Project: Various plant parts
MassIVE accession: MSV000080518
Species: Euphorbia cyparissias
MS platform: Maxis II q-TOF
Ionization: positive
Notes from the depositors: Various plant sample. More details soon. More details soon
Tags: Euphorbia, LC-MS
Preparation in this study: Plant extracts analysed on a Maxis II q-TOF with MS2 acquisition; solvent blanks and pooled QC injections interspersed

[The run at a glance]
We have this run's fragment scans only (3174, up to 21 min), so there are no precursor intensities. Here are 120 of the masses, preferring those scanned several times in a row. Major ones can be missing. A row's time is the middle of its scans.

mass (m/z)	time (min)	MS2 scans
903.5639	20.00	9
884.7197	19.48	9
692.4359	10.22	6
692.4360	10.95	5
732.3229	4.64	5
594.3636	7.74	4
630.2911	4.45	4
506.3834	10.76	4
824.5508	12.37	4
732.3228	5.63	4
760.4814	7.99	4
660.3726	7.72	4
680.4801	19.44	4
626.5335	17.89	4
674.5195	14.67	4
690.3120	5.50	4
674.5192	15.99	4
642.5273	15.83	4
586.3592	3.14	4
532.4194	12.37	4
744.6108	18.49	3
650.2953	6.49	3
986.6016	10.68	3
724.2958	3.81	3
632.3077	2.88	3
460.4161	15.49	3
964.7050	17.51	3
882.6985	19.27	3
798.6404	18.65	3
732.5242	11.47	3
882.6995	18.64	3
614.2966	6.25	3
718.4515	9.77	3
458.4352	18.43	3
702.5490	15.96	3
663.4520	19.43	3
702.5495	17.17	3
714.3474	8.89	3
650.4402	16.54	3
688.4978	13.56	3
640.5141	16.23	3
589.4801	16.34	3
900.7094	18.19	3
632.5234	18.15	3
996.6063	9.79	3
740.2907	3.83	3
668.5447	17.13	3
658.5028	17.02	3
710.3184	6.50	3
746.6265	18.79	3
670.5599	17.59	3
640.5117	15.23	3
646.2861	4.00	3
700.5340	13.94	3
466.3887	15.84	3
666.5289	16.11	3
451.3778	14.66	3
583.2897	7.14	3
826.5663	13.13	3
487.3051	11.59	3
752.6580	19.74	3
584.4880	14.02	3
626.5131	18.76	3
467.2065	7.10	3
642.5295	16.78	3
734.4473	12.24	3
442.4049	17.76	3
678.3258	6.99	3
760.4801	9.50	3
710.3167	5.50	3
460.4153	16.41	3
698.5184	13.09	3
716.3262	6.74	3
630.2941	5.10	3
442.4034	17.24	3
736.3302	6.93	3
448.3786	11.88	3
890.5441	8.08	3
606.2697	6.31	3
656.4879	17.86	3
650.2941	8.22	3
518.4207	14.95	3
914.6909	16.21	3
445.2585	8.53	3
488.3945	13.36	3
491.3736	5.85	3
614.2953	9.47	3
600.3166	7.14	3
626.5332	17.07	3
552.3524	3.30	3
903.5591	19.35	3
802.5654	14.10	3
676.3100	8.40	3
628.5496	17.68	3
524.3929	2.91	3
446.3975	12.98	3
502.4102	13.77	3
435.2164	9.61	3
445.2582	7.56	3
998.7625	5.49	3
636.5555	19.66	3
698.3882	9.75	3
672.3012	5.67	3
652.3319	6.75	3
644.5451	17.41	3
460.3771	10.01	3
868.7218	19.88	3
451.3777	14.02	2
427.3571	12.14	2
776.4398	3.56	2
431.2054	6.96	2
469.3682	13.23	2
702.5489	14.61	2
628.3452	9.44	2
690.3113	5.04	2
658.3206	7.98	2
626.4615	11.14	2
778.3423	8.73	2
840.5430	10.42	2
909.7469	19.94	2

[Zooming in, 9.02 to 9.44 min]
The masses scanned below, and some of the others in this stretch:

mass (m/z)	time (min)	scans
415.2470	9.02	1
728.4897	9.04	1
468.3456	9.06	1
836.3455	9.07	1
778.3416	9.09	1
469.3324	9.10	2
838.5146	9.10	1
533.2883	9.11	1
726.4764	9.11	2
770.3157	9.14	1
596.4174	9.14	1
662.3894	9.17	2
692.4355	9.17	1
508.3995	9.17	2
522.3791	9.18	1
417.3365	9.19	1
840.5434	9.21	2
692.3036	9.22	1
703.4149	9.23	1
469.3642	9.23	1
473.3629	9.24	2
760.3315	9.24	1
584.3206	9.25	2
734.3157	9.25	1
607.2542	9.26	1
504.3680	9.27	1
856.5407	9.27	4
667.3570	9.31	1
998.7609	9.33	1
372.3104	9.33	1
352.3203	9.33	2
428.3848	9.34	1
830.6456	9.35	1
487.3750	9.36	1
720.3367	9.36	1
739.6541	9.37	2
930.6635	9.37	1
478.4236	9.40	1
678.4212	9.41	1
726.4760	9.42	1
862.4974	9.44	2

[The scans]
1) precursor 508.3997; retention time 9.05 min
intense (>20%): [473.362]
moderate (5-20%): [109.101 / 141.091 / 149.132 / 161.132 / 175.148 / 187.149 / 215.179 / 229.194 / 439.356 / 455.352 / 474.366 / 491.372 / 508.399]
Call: Likely formula C30H50O5 ([M+NH4]+, ion C30H54NO5+).
Peaks: m/z 109.101 C8H13+; m/z 141.091 C8H13O2+; m/z 149.132 C11H17+; m/z 161.132 C12H17+; m/z 175.148 C13H19+; m/z 187.149 C14H19+; m/z 215.179 C16H23+; m/z 229.194 C17H25+; m/z 455.352 C30H47O3+; m/z 473.362 C30H49O4+; m/z 491.372 C30H51O5+; m/z 508.399 C30H54NO5+ precursor

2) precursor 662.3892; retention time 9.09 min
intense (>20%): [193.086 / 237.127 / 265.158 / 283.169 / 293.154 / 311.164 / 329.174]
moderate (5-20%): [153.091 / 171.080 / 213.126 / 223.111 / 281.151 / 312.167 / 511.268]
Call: Likely formula C36H52O10 ([M+NH4]+, ion C36H56NO10+). Class: Prenol lipids.
Possible structures for C36H52O10 [M+NH4]+ (probability): 16% CCCCCCCC(O)C(O)C=CC=CC(=O)OC1C(C)C2(O)C(C=C(CO)CC3(O)C(=O)C(C)=CC32)C2C(C)(C)C12OC(C)=O; 84% something else
Peaks: m/z 153.091 C9H13O2+; m/z 171.080 C12H11O+; m/z 193.086 C11H13O3+; m/z 213.126 C15H17O+; m/z 223.111 C16H15O+; m/z 237.127 C17H17O+; m/z 265.158 C19H21O+; m/z 281.151 C19H21O2+; m/z 283.169 C19H23O2+; m/z 293.154 C20H21O2+; m/z 311.164 C20H23O3+; m/z 329.174 C20H25O4+

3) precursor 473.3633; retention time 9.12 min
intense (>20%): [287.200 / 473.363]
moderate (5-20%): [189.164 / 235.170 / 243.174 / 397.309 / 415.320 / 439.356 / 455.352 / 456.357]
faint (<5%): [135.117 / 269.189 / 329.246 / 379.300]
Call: Composition C30H49O4+; not identified further.
Peaks: m/z 135.117 C10H15+; m/z 189.164 C14H21+; m/z 235.170 C15H23O2+; m/z 243.174 C17H23O+; m/z 269.189 C19H25O+; m/z 287.200 C19H27O2+; m/z 329.246 C22H33O2+; m/z 379.300 C27H39O+; m/z 397.309 C27H41O2+; m/z 415.320 C27H43O3+; m/z 455.352 C30H47O3+; m/z 473.363 C30H49O4+ precursor

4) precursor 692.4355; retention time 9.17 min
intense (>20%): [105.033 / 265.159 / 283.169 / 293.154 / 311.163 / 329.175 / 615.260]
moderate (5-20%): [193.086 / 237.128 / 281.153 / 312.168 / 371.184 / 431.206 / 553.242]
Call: Formula candidates: C38H62NO10+, score 0.09. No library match.

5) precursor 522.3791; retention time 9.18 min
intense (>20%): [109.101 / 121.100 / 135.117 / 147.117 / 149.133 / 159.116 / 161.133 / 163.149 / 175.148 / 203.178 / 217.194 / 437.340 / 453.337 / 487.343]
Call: Best ion formula, uncertain: C30H52NO6+.
Peaks: m/z 109.101 C8H13+; m/z 135.117 C10H15+; m/z 147.117 C11H15+; m/z 149.133 C11H17+; m/z 159.116 C12H15+; m/z 161.133 C12H17+; m/z 163.149 C12H19+; m/z 175.148 C13H19+; m/z 203.178 C15H23+; m/z 217.194 C16H25+; m/z 487.343 C30H47O5+

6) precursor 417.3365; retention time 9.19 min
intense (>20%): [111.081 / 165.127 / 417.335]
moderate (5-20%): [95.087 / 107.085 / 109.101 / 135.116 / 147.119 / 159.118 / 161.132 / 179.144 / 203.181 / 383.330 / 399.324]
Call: Composition C27H45O3+; not identified further.
Peaks: m/z 95.087 C7H11+; m/z 107.085 C8H11+; m/z 109.101 C8H13+; m/z 111.081 C7H11O+; m/z 135.116 C10H15+; m/z 159.118 C12H15+; m/z 161.132 C12H17+; m/z 165.127 C11H17O+; m/z 179.144 C12H19O+; m/z 203.181 C15H23+; m/z 399.324 C27H43O2+; m/z 417.335 C27H45O3+ precursor

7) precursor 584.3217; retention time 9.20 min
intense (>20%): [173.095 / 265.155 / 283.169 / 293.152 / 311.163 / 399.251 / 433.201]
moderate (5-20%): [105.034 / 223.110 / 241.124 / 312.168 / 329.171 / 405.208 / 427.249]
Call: Likely formula C33H42O8 ([M+NH4]+, ion C33H46NO8+). Class: Prenol lipids.
Peaks: m/z 105.034 C7H5O+; m/z 173.095 C12H13O+; m/z 223.110 C16H15O+; m/z 241.124 C16H17O2+; m/z 283.169 C19H23O2+; m/z 293.152 C20H21O2+; m/z 311.163 C20H23O3+; m/z 329.171 C20H25O4+; m/z 399.251 C25H35O4+; m/z 405.208 C26H29O4+; m/z 427.249 C26H35O5+

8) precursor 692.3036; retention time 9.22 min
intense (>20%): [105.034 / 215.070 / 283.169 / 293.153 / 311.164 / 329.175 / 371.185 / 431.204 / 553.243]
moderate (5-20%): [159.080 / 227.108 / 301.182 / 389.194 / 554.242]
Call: Likely formula C38H42O11 ([M+NH4]+, ion C38H46NO11+). Class: Prenol lipids.
Peaks: m/z 105.034 C7H5O+; m/z 159.080 C11H11O+; m/z 215.070 C13H11O3+; m/z 227.108 C15H15O2+; m/z 283.169 C19H23O2+; m/z 293.153 C20H21O2+; m/z 311.164 C20H23O3+; m/z 329.175 C20H25O4+; m/z 371.185 C22H27O5+; m/z 431.204 C24H31O7+; m/z 553.243 C31H37O9+; m/z 554.242 C30H36NO9+

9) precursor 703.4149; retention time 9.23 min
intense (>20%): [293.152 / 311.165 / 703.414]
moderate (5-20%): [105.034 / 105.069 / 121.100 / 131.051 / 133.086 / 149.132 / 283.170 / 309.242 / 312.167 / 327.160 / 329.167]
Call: Composition C38H59N2O10+; not identified further. Another ion of the same compound would help confirm this.
Peaks: m/z 105.034 C7H5O+; m/z 105.069 C8H9+; m/z 131.051 C9H7O+; m/z 149.132 C11H17+; m/z 283.170 C19H23O2+; m/z 309.242 C19H33O3+; m/z 311.165 C20H23O3+; m/z 327.160 C20H23O4+; m/z 703.414 C38H59N2O10+ precursor

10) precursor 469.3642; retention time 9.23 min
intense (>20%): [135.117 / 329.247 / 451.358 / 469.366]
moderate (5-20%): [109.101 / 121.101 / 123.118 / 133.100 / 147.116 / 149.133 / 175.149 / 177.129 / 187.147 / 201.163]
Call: Composition C31H49O3+; not identified further.
Peaks: m/z 109.101 C8H13+; m/z 123.118 C9H15+; m/z 135.117 C10H15+; m/z 147.116 C11H15+; m/z 149.133 C11H17+; m/z 175.149 C13H19+; m/z 187.147 C14H19+; m/z 201.163 C15H21+; m/z 329.247 C22H33O2+; m/z 451.358 C31H47O2+; m/z 469.366 C31H49O3+ precursor

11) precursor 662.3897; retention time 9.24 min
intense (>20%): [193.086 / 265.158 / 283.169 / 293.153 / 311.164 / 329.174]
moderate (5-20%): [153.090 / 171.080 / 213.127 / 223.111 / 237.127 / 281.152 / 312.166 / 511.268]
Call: Likely formula C36H52O10 ([M+NH4]+, ion C36H56NO10+). Class: Prenol lipids.
Possible structures for C36H52O10 [M+NH4]+ (probability): 16% CCCCCCCC(O)C(O)C=CC=CC(=O)OC1C(C)C2(O)C(C=C(CO)CC3(O)C(=O)C(C)=CC32)C2C(C)(C)C12OC(C)=O; 84% something else
Peaks: m/z 153.090 C9H13O2+; m/z 171.080 C12H11O+; m/z 193.086 C11H13O3+; m/z 213.127 C15H17O+; m/z 223.111 C16H15O+; m/z 237.127 C17H17O+; m/z 265.158 C19H21O+; m/z 281.152 C19H21O2+; m/z 283.169 C19H23O2+; m/z 293.153 C20H21O2+; m/z 311.164 C20H23O3+; m/z 329.174 C20H25O4+

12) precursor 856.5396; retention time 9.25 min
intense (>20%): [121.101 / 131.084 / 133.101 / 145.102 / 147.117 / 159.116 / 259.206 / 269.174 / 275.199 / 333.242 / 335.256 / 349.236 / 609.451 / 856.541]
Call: No confident formula. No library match.

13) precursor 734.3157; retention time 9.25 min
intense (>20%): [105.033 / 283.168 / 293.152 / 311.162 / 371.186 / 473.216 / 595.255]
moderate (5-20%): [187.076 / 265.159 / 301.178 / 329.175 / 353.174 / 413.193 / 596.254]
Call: Tentatively C=C1C(OC(C)=O)C(OC(=O)c2ccccc2)C(=O)C(C)(C)C=CC(C)C(=O)C2(OC(C)=O)CC(C)C(OC(C)=O)C2C1OC(=O)c1ccccc1 or a related isomer (C40H44O12, [M+NH4]+).
Peaks: m/z 105.033 C7H5O+; m/z 187.076 C12H11O2+; m/z 265.159 C19H21O+; m/z 283.168 C19H23O2+; m/z 293.152 C20H21O2+; m/z 301.178 C19H25O3+; m/z 311.162 C20H23O3+; m/z 329.175 C20H25O4+; m/z 353.174 C22H25O4+; m/z 371.186 C22H27O5+; m/z 413.193 C24H29O6+; m/z 473.216 C26H33O8+; m/z 595.255 C33H39O10+; m/z 596.254 C32H38NO10+

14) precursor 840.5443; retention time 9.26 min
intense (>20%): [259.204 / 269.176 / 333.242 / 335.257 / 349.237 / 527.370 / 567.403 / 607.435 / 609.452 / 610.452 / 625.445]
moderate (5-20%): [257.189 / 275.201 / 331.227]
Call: No confident formula. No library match.

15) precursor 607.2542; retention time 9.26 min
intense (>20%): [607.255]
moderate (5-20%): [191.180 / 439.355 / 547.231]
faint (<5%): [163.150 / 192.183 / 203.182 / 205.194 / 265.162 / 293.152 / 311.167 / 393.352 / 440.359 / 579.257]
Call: Precursor loses CO to 579.257, C2H4O2 to 547.231. Fragments with one fitting formula: 163.150 C12H19+. No confident formula. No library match.

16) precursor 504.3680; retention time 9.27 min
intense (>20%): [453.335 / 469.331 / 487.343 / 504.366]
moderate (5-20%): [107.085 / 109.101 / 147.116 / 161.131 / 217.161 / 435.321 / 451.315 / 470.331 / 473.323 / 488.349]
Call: Likely formula C30H46O5 ([M+NH4]+, ion C30H50NO5+).
Peaks: m/z 107.085 C8H11+; m/z 109.101 C8H13+; m/z 147.116 C11H15+; m/z 161.131 C12H17+; m/z 451.315 C30H43O3+; m/z 469.331 C30H45O4+; m/z 470.331 C29H44NO4+; m/z 473.323 C29H45O5+; m/z 487.343 C30H47O5+; m/z 504.366 C30H50NO5+ precursor

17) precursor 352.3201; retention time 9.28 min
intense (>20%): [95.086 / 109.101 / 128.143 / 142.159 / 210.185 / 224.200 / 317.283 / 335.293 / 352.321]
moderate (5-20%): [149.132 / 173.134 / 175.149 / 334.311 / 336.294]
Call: Composition C22H42NO2+; not identified further.
Peaks: m/z 95.086 C7H11+; m/z 109.101 C8H13+; m/z 128.143 C8H18N+; m/z 142.159 C9H20N+; m/z 149.132 C11H17+; m/z 173.134 C13H17+; m/z 175.149 C13H19+; m/z 210.185 C13H24NO+; m/z 224.200 C14H26NO+; m/z 317.283 C22H37O+; m/z 334.311 C22H40NO+; m/z 335.293 C22H39O2+; m/z 352.321 C22H42NO2+ precursor

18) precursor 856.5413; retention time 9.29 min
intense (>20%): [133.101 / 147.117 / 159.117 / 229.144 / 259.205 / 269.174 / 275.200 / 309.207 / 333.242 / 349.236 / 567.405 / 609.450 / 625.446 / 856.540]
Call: No confident formula. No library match.

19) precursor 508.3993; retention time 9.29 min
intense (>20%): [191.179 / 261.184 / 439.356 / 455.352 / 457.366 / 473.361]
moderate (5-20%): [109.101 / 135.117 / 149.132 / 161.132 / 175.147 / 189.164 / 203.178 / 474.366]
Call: Likely formula C30H50O5 ([M+NH4]+, ion C30H54NO5+).
Peaks: m/z 109.101 C8H13+; m/z 135.117 C10H15+; m/z 149.132 C11H17+; m/z 161.132 C12H17+; m/z 175.147 C13H19+; m/z 189.164 C14H21+; m/z 191.179 C14H23+; m/z 203.178 C15H23+; m/z 261.184 C17H25O2+; m/z 455.352 C30H47O3+; m/z 473.361 C30H49O4+

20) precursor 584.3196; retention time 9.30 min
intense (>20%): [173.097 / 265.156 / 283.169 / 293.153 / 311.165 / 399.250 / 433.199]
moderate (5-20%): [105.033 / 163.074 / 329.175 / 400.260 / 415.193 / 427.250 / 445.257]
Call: Likely formula C33H42O8 ([M+NH4]+, ion C33H46NO8+).
Peaks: m/z 105.033 C7H5O+; m/z 163.074 C10H11O2+; m/z 173.097 C12H13O+; m/z 265.156 C19H21O+; m/z 283.169 C19H23O2+; m/z 293.153 C20H21O2+; m/z 311.165 C20H23O3+; m/z 329.175 C20H25O4+; m/z 399.250 C25H35O4+; m/z 400.260 C28H34NO+; m/z 427.250 C26H35O5+; m/z 445.257 C26H37O6+

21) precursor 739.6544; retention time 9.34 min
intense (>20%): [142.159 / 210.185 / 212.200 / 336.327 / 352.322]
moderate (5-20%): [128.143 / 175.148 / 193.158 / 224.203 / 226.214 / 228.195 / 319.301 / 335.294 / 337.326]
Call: Fragments with one fitting formula: 142.159 C9H20N+, 128.143 C8H18N+. Formula candidates: C44H87N2O6+, score 0.20. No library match.

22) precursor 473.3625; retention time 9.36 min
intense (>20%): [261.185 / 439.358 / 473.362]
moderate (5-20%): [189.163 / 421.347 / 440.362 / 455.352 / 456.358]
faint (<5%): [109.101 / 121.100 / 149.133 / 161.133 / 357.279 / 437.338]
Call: Composition C30H49O4+; not identified further.

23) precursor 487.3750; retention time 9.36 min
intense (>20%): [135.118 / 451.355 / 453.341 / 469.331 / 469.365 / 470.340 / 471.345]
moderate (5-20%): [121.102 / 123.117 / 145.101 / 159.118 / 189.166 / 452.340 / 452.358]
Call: Precursor loses H2O to 469.365, H2O + NH3 to 452.340, 2 H2O to 451.355. Fragments with one fitting formula: 135.118 C10H15+, 123.117 C9H15+. No confident formula. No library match.

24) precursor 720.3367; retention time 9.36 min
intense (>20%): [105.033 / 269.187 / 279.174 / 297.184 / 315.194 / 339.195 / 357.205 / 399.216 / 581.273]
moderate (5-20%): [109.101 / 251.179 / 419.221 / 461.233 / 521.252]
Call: Best ion formula, uncertain: C40H50NO11+.
Peaks: m/z 105.033 C7H5O+; m/z 109.101 C8H13+; m/z 251.179 C19H23+; m/z 269.187 C19H25O+; m/z 279.174 C20H23O+; m/z 297.184 C20H25O2+; m/z 315.194 C20H27O3+; m/z 339.195 C22H27O3+; m/z 357.205 C22H29O4+; m/z 399.216 C24H31O5+; m/z 419.221 C27H31O4+; m/z 521.252 C31H37O7+; m/z 581.273 C33H41O9+

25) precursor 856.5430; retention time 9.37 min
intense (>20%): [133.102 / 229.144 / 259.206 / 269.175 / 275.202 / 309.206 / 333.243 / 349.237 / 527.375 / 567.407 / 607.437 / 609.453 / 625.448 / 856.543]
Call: No confident formula. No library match.

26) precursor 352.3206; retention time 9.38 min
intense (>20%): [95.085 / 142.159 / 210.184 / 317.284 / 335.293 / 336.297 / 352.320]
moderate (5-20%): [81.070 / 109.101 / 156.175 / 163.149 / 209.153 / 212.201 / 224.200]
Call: Composition C22H42NO2+; not identified further.
Peaks: m/z 81.070 C6H9+; m/z 95.085 C7H11+; m/z 109.101 C8H13+; m/z 142.159 C9H20N+; m/z 156.175 C10H22N+; m/z 163.149 C12H19+; m/z 209.153 C13H21O2+; m/z 210.184 C13H24NO+; m/z 212.201 C13H26NO+; m/z 224.200 C14H26NO+; m/z 317.284 C22H37O+; m/z 335.293 C22H39O2+; m/z 352.320 C22H42NO2+ precursor

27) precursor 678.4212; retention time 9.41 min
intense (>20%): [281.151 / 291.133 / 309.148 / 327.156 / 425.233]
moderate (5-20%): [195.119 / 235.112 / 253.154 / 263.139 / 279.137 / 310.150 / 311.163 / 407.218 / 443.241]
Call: Formula candidates: C37H60NO10+, score 0.25. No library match.

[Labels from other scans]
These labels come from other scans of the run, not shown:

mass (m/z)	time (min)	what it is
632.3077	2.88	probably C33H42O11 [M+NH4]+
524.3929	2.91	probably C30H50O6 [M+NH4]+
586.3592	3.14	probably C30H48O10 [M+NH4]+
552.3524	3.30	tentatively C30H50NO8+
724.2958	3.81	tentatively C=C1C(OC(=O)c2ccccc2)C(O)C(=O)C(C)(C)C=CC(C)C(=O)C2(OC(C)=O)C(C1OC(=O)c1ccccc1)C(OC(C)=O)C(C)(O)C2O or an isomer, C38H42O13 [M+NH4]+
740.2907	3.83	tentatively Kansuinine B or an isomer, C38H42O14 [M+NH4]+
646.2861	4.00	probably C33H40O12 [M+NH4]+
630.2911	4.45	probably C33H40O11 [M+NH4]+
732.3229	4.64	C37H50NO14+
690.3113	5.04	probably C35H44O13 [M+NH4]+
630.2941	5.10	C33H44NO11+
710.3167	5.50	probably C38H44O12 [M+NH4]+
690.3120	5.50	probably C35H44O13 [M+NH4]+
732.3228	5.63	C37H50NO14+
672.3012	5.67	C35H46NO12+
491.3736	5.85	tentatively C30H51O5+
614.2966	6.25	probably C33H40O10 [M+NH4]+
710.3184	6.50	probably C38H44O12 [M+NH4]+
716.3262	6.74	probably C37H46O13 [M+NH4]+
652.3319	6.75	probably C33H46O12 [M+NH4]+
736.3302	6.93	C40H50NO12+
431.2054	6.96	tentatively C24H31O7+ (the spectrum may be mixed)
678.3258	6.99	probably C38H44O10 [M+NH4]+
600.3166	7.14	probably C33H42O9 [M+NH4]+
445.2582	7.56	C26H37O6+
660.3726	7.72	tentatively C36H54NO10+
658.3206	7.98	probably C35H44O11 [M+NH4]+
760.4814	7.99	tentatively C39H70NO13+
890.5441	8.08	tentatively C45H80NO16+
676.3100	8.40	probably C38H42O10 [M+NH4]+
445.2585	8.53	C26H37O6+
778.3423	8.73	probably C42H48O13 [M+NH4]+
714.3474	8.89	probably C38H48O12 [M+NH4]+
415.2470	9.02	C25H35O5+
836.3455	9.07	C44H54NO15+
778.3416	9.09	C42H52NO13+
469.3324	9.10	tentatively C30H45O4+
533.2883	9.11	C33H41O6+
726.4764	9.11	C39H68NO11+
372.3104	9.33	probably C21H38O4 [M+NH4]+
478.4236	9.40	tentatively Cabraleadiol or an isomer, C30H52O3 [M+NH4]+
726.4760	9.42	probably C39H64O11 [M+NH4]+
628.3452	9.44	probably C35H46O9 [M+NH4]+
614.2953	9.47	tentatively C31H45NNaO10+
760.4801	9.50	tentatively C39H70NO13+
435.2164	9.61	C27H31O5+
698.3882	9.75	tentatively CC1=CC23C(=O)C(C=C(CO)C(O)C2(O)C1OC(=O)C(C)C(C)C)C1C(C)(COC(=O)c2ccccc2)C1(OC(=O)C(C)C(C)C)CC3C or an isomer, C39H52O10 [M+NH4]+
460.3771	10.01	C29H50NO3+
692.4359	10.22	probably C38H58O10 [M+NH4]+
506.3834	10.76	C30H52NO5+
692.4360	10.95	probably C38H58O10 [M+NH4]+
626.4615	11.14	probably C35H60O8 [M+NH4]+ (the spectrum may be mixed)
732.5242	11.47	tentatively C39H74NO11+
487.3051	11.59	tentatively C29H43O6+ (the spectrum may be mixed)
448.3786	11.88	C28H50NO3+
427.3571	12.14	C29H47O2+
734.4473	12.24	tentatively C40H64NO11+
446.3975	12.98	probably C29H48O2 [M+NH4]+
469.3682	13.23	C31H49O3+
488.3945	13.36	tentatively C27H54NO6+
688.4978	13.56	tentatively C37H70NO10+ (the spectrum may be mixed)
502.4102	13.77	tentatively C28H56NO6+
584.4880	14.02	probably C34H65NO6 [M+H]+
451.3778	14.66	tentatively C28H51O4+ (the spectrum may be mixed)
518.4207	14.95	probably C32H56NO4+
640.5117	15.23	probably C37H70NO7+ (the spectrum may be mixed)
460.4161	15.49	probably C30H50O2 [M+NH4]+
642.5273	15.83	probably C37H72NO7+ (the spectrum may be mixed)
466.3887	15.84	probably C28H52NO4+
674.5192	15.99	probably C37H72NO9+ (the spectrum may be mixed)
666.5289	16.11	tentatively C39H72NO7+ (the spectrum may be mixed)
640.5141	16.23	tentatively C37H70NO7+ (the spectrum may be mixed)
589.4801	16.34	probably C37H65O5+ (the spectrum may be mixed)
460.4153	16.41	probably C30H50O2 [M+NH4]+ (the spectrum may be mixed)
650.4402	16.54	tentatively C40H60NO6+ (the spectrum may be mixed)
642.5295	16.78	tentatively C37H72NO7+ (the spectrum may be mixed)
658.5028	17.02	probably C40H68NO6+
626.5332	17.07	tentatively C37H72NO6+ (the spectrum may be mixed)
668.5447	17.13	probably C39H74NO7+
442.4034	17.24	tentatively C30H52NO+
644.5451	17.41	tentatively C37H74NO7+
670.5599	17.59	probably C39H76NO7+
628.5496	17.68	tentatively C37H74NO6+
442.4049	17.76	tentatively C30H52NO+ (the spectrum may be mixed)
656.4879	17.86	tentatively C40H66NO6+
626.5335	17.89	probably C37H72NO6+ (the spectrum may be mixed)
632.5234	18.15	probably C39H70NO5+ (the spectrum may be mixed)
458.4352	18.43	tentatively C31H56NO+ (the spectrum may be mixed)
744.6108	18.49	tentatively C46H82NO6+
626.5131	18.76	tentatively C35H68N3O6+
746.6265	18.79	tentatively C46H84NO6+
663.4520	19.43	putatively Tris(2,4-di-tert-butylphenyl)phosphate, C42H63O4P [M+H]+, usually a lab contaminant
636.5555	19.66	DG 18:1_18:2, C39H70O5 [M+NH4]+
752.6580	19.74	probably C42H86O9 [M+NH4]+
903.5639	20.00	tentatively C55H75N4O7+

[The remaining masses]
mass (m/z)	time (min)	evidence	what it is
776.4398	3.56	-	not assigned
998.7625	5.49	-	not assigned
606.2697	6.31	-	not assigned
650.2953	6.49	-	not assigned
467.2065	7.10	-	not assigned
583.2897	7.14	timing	probably [M+H]+ of the molecule that gives 600.3166 (C33H42O9)
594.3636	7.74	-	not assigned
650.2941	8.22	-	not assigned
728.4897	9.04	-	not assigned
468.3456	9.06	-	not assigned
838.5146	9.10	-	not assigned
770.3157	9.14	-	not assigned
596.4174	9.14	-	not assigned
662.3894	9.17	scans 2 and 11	probably C36H52O10 [M+NH4]+
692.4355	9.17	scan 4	not assigned
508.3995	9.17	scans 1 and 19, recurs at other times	probably C30H50O5 [M+NH4]+ (perhaps background, or a peak's tail)
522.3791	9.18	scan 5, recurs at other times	tentatively C30H52NO6+ (perhaps background, or a peak's tail)
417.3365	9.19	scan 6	C27H45O3+
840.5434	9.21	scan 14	not assigned
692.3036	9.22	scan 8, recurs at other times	probably C38H42O11 [M+NH4]+ (perhaps background, or a peak's tail)
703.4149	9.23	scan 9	probably C38H59N2O10+
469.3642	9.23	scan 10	C31H49O3+
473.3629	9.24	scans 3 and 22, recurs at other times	C30H49O4+ (perhaps background, or a peak's tail)
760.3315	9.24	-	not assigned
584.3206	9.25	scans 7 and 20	probably C33H42O8 [M+NH4]+
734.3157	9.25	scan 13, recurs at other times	tentatively C=C1C(OC(C)=O)C(OC(=O)c2ccccc2)C(=O)C(C)(C)C=CC(C)C(=O)C2(OC(C)=O)CC(C)C(OC(C)=O)C2C1OC(=O)c1ccccc1 or an isomer, C40H44O12 [M+NH4]+ (perhaps background, or a peak's tail)
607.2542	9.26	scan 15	not assigned
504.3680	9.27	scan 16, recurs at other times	probably C30H46O5 [M+NH4]+ (perhaps background, or a peak's tail)
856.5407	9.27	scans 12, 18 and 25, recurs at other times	not assigned (perhaps background, or a peak's tail)
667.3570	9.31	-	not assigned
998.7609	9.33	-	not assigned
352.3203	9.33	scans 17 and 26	C22H42NO2+
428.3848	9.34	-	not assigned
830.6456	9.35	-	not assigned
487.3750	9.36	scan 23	not assigned
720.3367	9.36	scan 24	tentatively C40H50NO11+
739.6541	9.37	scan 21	not assigned
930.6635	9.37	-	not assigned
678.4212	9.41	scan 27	not assigned
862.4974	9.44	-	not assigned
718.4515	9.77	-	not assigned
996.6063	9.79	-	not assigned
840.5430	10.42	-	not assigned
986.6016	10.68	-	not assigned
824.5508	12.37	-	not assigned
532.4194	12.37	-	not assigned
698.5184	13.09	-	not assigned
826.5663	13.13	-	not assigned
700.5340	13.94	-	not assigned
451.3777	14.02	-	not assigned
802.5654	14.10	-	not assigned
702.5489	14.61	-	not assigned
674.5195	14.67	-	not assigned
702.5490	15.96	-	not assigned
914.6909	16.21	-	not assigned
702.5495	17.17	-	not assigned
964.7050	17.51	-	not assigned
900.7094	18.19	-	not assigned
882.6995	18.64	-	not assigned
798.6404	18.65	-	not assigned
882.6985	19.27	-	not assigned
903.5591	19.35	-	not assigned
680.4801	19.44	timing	probably [M+NH4]+ of the molecule that gives 663.4520 (putatively Tris(2,4-di-tert-butylphenyl)phosphate), usually a lab contaminant
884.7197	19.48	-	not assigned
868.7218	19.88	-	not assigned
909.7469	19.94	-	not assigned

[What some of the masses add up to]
- At 7.14 min, 2 masses probably come from one molecule, C33H42O9: 600.3166 [M+NH4]+ and 583.2897 [M+H]+.
- At 19.43 min, 2 masses probably come from one molecule, putatively Tris(2,4-di-tert-butylphenyl)phosphate (C42H63O4P), usually a lab contaminant: 663.4520 [M+H]+ and 680.4801 [M+NH4]+.